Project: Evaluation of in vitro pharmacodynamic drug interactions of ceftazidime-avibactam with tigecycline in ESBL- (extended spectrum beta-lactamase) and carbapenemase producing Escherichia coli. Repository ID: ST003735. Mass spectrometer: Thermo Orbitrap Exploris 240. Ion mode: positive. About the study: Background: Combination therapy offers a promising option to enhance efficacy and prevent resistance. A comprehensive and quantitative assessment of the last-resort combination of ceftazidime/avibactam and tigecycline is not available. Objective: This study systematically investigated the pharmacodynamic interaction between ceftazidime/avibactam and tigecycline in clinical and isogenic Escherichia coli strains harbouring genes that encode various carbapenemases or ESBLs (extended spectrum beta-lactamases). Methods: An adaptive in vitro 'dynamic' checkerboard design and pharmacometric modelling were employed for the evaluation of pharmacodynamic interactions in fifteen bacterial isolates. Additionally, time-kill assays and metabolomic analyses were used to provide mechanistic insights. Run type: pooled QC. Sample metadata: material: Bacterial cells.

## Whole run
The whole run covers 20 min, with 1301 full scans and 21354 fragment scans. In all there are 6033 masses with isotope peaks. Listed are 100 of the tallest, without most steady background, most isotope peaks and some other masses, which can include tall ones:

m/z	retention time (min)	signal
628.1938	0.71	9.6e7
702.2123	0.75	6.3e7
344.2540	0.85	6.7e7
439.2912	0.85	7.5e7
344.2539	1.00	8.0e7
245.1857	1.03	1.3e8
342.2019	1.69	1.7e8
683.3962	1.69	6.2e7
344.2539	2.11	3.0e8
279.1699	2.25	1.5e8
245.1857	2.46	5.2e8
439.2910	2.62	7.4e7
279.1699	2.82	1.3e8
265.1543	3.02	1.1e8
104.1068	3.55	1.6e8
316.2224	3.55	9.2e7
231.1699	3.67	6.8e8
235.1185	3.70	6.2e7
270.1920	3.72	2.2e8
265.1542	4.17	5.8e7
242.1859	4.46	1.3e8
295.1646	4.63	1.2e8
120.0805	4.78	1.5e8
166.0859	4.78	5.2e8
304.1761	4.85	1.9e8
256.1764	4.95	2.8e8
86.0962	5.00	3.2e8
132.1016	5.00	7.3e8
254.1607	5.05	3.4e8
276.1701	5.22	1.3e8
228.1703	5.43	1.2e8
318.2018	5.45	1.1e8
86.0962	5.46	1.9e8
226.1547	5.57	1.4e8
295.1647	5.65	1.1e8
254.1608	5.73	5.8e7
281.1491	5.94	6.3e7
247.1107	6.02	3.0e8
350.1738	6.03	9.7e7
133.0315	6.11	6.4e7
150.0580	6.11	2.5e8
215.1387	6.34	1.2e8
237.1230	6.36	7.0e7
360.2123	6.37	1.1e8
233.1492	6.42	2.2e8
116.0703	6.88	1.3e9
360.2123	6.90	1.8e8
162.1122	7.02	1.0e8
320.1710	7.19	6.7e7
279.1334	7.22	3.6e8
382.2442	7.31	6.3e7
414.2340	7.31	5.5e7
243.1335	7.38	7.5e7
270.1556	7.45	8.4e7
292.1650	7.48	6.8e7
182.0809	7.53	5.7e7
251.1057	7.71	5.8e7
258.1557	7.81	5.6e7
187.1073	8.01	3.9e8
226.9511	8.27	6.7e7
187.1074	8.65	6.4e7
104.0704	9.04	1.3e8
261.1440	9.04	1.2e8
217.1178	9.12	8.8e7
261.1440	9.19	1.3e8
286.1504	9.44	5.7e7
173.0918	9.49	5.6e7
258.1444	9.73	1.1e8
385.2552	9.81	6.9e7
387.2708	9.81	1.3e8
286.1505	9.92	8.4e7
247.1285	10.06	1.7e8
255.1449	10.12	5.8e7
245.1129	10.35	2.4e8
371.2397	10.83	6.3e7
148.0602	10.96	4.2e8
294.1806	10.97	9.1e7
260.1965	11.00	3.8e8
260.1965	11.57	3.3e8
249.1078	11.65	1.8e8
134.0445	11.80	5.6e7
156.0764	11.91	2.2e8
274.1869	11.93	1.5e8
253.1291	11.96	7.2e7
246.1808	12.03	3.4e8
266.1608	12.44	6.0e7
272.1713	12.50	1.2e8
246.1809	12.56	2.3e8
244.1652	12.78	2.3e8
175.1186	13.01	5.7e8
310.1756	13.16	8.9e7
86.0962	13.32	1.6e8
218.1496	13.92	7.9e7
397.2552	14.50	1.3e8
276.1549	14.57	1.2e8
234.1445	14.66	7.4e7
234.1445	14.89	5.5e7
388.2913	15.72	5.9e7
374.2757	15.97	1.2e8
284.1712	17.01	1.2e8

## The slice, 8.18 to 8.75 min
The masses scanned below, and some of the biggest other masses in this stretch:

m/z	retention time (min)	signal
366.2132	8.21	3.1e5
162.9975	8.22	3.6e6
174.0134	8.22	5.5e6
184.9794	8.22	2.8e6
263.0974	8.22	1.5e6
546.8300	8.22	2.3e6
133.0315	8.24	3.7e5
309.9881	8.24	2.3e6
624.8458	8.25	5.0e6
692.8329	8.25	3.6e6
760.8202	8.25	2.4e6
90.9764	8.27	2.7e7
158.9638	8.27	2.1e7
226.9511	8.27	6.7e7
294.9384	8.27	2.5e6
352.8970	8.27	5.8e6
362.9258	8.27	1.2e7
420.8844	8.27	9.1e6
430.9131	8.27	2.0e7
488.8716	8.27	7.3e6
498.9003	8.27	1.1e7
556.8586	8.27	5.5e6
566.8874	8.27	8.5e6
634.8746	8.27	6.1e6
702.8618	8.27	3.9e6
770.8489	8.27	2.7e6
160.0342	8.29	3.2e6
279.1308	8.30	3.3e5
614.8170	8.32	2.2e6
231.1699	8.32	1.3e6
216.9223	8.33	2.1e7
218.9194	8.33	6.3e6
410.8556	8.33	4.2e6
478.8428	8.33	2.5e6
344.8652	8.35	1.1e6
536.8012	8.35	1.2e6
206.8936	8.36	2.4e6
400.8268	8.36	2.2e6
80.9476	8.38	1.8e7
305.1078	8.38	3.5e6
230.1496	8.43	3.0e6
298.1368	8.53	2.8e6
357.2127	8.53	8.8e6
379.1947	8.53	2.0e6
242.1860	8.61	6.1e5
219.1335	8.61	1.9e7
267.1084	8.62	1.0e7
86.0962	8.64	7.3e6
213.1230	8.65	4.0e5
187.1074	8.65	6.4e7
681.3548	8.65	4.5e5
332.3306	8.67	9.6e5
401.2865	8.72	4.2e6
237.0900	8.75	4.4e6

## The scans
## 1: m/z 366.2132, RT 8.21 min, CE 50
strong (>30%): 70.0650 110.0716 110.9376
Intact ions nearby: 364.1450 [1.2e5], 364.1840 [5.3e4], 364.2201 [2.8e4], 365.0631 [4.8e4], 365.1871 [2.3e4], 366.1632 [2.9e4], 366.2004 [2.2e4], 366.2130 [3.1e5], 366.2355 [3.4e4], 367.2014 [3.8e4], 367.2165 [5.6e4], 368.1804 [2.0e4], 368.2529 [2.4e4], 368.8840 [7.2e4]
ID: Tentative composition C17H28N5O4+.
Candidates for C17H27N5O4 [M+H]+, with the chance of each: CC(C)CC(NC(=O)C1CCCN1C(=O)C(N)Cc1cnc[nH]1)C(=O)O (37%); other (63%)
Peaks: 110.0716 = C5H8N3+; 70.0650 = C4H8N+

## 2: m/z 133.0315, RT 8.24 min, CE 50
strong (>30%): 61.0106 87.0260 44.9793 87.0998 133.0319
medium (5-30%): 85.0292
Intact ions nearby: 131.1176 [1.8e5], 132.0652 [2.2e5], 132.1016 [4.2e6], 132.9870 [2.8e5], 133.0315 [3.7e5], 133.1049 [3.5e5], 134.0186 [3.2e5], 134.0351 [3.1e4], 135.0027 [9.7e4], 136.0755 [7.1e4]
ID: Likely formula C5H8O2S ([M+H]+, ion C5H9O2S+). The spectrum may be mixed.
Candidates for C5H8O2S [M+H]+, with the chance of each: 3-methylsulfanyloxolan-2-one, CSC1CCOC1=O (19%); other (81%)
Peaks: 133.0319 = precursor; 87.0260 = C4H7S+ loss of CH2O2; 85.0292 = C4H5O2+ loss of CH4S; 61.0106 = C2H5S+ loss of C3H4O2; 44.9793 = CHS+ loss of C4H8O2

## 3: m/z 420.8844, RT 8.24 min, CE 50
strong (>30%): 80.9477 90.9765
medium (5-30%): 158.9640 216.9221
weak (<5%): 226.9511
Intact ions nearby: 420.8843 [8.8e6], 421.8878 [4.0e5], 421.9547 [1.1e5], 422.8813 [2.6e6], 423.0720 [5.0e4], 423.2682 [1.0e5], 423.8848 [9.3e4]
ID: Likely inorganic or metal-containing ion.

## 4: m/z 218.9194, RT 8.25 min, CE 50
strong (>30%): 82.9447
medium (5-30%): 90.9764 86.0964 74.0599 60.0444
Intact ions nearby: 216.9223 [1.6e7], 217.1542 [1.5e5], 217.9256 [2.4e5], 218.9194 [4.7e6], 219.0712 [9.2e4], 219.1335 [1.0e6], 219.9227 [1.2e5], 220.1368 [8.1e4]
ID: Not annotated.

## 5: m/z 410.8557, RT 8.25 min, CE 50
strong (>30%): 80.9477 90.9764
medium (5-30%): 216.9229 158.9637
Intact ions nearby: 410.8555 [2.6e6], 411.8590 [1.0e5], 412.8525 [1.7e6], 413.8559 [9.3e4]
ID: Likely inorganic or metal-containing ion.

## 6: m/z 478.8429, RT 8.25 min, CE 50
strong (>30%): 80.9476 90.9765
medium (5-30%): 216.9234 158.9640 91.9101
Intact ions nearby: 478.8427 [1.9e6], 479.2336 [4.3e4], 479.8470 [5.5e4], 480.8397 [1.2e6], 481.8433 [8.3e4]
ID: Likely inorganic or metal-containing ion.

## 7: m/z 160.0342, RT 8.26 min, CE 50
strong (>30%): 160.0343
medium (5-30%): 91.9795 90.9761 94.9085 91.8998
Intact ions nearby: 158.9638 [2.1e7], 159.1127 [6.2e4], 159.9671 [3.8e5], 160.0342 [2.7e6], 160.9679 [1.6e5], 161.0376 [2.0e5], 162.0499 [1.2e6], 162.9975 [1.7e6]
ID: Likely inorganic or metal-containing ion.

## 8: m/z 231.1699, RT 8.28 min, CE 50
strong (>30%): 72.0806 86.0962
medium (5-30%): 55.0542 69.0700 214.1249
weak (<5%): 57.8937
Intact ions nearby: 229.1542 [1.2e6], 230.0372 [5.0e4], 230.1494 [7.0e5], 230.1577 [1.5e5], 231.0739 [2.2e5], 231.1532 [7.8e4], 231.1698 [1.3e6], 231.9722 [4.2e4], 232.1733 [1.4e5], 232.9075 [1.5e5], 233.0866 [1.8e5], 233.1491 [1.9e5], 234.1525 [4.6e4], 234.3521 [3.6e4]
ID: Likely formula C11H22N2O3 ([M+H]+, ion C11H23N2O3+). Class: Carboxylic acids and derivatives.
Candidates for C11H22N2O3 [M+H]+, with the chance of each: Valylleucine, CC(C)CC(NC(=O)C(N)C(C)C)C(=O)O (13%); ValylIsoleucine, CCC(C)C(NC(=O)C(N)C(C)C)C(=O)O (9%); other (78%)
Peaks: 86.0962 = C5H12N+; 72.0806 = C4H10N+; 69.0700 = C5H9+; 55.0542 = C4H7+

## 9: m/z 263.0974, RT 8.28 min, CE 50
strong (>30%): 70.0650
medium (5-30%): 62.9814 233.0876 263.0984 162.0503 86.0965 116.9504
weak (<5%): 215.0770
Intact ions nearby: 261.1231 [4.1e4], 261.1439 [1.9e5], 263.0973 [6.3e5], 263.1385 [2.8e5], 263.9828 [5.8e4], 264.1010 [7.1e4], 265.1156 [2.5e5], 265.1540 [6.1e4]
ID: Mass differences fit CH2O to 233.0876. Small ions: 70.0650 C4H8N+.

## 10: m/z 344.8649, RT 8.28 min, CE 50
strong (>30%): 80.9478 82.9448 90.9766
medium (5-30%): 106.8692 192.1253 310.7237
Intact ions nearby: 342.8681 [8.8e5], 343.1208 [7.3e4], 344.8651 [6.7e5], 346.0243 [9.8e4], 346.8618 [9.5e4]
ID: Likely inorganic or metal-containing ion.

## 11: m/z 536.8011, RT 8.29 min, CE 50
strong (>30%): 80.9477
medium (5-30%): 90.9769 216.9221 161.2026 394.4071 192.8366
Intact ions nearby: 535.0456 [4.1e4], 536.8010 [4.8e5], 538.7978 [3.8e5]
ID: Likely inorganic or metal-containing ion.

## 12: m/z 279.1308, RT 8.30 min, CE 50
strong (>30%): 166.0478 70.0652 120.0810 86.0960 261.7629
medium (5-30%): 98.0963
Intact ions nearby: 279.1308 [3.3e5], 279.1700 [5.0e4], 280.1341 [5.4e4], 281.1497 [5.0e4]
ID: Tentative composition C12H20N2NaO4+. This ion alone may not settle the call.
Peaks: 166.0478 = C6H9NNaO3+; 120.0810 = C8H10N+; 98.0963 = C6H12N+; 86.0960 = C5H12N+; 70.0652 = C4H8N+

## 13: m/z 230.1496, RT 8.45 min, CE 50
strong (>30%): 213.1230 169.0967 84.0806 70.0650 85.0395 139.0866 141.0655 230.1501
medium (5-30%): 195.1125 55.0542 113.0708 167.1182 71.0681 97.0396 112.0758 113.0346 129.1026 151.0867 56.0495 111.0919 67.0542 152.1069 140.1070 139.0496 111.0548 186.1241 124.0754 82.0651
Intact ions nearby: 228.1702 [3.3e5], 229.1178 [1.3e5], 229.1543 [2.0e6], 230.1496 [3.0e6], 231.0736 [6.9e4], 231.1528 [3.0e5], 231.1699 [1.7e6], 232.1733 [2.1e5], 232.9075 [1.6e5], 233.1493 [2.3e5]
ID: Likely formula C10H19N3O3 ([M+H]+, ion C10H20N3O3+).
Candidates for C10H19N3O3 [M+H]+, with the chance of each: CC(O)C1NC(=O)C(CCCCN)NC1=O (in silico) (13%); other (87%)
Peaks: 230.1501 = precursor; 213.1230 = C10H17N2O3+ loss of NH3; 195.1125 = C10H15N2O2+ loss of H2O + NH3; 186.1241 = C8H16N3O2+ loss of C2H4O; 169.0967 = C8H13N2O2+ loss of C2H7NO; 167.1182 = C9H15N2O+ loss of CH5NO2; 152.1069 = C9H14NO+ loss of CH6N2O2; 151.0867 = C8H11N2O+; 141.0655 = C6H9N2O2+ loss of C4H11NO; 140.1070 = C8H14NO+ loss of C2H6N2O2; 139.0866 = C7H11N2O+ loss of C3H9NO2; 129.1026 = C6H13N2O+; 124.0754 = C7H10NO+; 113.0708 = C5H9N2O+; 113.0346 = C4H5N2O2+; 112.0758 = C6H10NO+; 111.0919 = C6H11N2+; 111.0548 = C5H7N2O+; 97.0396 = C4H5N2O+; 85.0395 = C3H5N2O+; 84.0806 = C5H10N+; 82.0651 = C5H8N+; 70.0650 = C4H8N+; 67.0542 = C5H7+; 56.0495 = C3H6N+; 55.0542 = C4H7+

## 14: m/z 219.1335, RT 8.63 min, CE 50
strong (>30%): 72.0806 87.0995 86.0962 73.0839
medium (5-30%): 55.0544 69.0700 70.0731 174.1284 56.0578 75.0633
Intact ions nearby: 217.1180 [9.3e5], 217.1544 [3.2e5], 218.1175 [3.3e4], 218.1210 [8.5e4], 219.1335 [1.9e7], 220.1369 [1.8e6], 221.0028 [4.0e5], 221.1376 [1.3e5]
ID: Likely formula C9H18N2O4 ([M+H]+, ion C9H19N2O4+). Class: Carboxylic acids and derivatives.
Candidates for C9H18N2O4 [M+H]+, with the chance of each: isoleucylserine, CCC(C)C(N)C(=O)NC(CO)C(=O)O (25%); Leu-Ser, CC(C)CC(N)C(=O)NC(CO)C(=O)O (4%); other (71%)
Peaks: 86.0962 = C5H12N+; 72.0806 = C4H10N+; 69.0700 = C5H9+; 55.0544 = C4H7+

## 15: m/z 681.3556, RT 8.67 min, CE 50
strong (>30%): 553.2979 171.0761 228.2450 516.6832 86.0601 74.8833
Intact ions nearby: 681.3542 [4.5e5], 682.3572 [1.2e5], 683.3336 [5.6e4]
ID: Likely formula C30H48N8O10 ([M+H]+, ion C30H49N8O10+). This ion alone may not settle the call.
Peaks: 553.2979 = C25H41N6O8+; 171.0761 = C7H11N2O3+; 86.0601 = C4H8NO+

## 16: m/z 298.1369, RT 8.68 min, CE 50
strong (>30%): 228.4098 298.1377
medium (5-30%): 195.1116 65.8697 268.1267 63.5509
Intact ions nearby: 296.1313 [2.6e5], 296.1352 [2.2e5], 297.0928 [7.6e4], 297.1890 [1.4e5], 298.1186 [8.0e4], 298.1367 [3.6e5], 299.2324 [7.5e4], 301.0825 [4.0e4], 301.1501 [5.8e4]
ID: Composition C11H21N3NaO5+; not identified further. This ion alone may not settle the call. Some main peaks are unassigned, so the spectrum may be mixed.

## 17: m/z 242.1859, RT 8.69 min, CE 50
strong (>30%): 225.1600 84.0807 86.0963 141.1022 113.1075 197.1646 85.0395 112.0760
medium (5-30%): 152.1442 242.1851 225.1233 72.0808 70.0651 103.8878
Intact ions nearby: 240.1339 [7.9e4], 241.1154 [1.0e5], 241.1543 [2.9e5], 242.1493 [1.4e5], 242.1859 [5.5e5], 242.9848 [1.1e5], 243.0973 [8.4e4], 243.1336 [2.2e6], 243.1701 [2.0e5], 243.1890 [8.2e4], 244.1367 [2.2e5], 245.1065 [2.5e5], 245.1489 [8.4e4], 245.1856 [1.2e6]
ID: Likely formula C12H23N3O2 ([M+H]+, ion C12H24N3O2+).
Candidates for C12H23N3O2 [M+H]+, with the chance of each: 3-(4-aminobutyl)-6-(2-methylpropyl)piperazine-2,5-dione, CC(C)CC1NC(=O)C(CCCCN)NC1=O (22%); 3-(4-aminobutyl)-6-[(2S)-butan-2-yl]piperazine-2,5-dione, CCC(C)C1NC(=O)C(CCCCN)NC1=O (in silico) (10%); other (68%)
Peaks: 242.1851 = precursor; 225.1600 = C12H21N2O2+ loss of NH3; 197.1646 = C11H21N2O+ loss of CH3NO; 152.1442 = C10H18N+ loss of C2H6N2O2; 141.1022 = C7H13N2O+; 113.1075 = C6H13N2+; 112.0760 = C6H10NO+; 86.0963 = C5H12N+; 85.0395 = C3H5N2O+; 84.0807 = C5H10N+; 72.0808 = C4H10N+; 70.0651 = C4H8N+

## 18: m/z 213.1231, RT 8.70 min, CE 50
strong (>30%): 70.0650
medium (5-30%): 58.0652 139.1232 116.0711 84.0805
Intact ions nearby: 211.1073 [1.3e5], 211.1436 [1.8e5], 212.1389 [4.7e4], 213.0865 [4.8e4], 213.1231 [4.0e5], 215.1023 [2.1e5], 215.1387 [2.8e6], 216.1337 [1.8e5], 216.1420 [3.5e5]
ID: Likely formula C10H16N2O3 ([M+H]+, ion C10H17N2O3+). Class: Carboxylic acids and derivatives.
Candidates for C10H16N2O3 [M+H]+, with the chance of each: Pro-Pro, O=C(O)C1CCCN1C(=O)C1CCCN1 (13%); other (87%)
Peaks: 139.1232 = C8H15N2+ loss of C2H2O3; 116.0711 = C5H10NO2+ loss of C5H7NO; 84.0805 = C5H10N+; 70.0650 = C4H8N+; 58.0652 = C3H8N+

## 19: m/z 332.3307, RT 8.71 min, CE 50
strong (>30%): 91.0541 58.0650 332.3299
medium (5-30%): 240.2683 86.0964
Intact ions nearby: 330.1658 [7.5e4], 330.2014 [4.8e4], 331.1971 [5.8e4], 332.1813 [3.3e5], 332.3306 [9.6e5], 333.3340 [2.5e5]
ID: Composition C23H42N+; not identified further. Class: Benzene and substituted derivatives.
Peaks: 332.3299 = precursor; 240.2683 = C16H34N+ loss of C7H8; 91.0541 = C7H7+; 86.0964 = C5H12N+; 58.0650 = C3H8N+

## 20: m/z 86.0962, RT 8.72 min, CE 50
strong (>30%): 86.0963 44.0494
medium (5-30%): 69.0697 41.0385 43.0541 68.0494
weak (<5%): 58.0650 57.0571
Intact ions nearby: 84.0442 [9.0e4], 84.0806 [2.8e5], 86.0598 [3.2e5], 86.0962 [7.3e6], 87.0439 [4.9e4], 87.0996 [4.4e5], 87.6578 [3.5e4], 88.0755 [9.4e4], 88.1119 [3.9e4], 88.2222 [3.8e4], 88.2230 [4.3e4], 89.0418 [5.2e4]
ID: Composition C5H12N+; not identified further.
Peaks: 86.0963 = precursor; 69.0697 = C5H9+ loss of NH3; 58.0650 = C3H8N+ loss of C2H4; 44.0494 = C2H6N+ loss of C3H6; 43.0541 = C3H7+ loss of C2H5N; 41.0385 = C3H5+ loss of C2H7N

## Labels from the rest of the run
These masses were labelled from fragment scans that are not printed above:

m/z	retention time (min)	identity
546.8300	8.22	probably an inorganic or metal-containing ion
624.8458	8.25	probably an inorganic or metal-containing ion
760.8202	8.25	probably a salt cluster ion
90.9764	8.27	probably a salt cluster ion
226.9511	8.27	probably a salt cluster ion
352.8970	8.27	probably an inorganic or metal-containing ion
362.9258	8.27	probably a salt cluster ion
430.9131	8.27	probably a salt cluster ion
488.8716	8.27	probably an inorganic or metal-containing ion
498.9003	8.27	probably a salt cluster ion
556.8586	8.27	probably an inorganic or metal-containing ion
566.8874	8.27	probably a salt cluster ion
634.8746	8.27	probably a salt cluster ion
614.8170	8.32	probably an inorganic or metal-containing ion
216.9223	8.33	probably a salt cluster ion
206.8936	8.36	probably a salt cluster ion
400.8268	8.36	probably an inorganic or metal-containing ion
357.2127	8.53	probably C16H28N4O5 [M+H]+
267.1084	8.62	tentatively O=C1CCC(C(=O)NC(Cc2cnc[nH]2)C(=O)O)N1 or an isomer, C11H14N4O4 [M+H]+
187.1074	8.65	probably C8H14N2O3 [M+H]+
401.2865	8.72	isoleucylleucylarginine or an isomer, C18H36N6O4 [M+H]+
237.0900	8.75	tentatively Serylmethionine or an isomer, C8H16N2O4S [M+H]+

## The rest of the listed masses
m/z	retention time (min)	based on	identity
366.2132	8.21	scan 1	tentatively C17H28N5O4+
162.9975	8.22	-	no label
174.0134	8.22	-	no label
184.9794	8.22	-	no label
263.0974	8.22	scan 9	no label
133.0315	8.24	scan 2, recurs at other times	probably C5H8O2S [M+H]+ (the spectrum may be mixed) (perhaps background, or a peak's tail)
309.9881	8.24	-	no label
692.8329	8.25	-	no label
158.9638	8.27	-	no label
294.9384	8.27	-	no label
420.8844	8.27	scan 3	probably an inorganic or metal-containing ion
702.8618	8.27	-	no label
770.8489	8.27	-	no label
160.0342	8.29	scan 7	probably an inorganic or metal-containing ion
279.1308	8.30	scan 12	tentatively C12H20N2NaO4+
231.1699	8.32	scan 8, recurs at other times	probably C11H22N2O3 [M+H]+ (perhaps background, or a peak's tail)
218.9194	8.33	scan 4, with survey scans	probably an isotope peak of 216.9223
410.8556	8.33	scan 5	probably an inorganic or metal-containing ion
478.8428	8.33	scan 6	probably an inorganic or metal-containing ion
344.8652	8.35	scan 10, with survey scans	probably an isotope peak of 342.8682
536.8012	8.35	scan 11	probably an inorganic or metal-containing ion
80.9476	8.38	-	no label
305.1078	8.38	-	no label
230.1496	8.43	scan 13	probably C10H19N3O3 [M+H]+
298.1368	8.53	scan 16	probably C11H21N3NaO5+ (the spectrum may be mixed)
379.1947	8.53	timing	probably [M+Na]+ of the molecule that gives 357.2127 (C16H28N4O5)
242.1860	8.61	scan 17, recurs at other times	probably C12H23N3O2 [M+H]+ (perhaps background, or a peak's tail)
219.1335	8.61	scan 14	probably C9H18N2O4 [M+H]+
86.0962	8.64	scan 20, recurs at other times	C5H12N+ (perhaps background, or a peak's tail)
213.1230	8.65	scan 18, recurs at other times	probably C10H16N2O3 [M+H]+ (perhaps background, or a peak's tail)
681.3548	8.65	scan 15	probably C30H48N8O10 [M+H]+
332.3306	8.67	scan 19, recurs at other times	C23H42N+ (perhaps background, or a peak's tail)

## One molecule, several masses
- At 8.53 min, 2 masses probably come from one molecule, C16H28N4O5: 357.2127 [M+H]+ and 379.1947 [M+Na]+.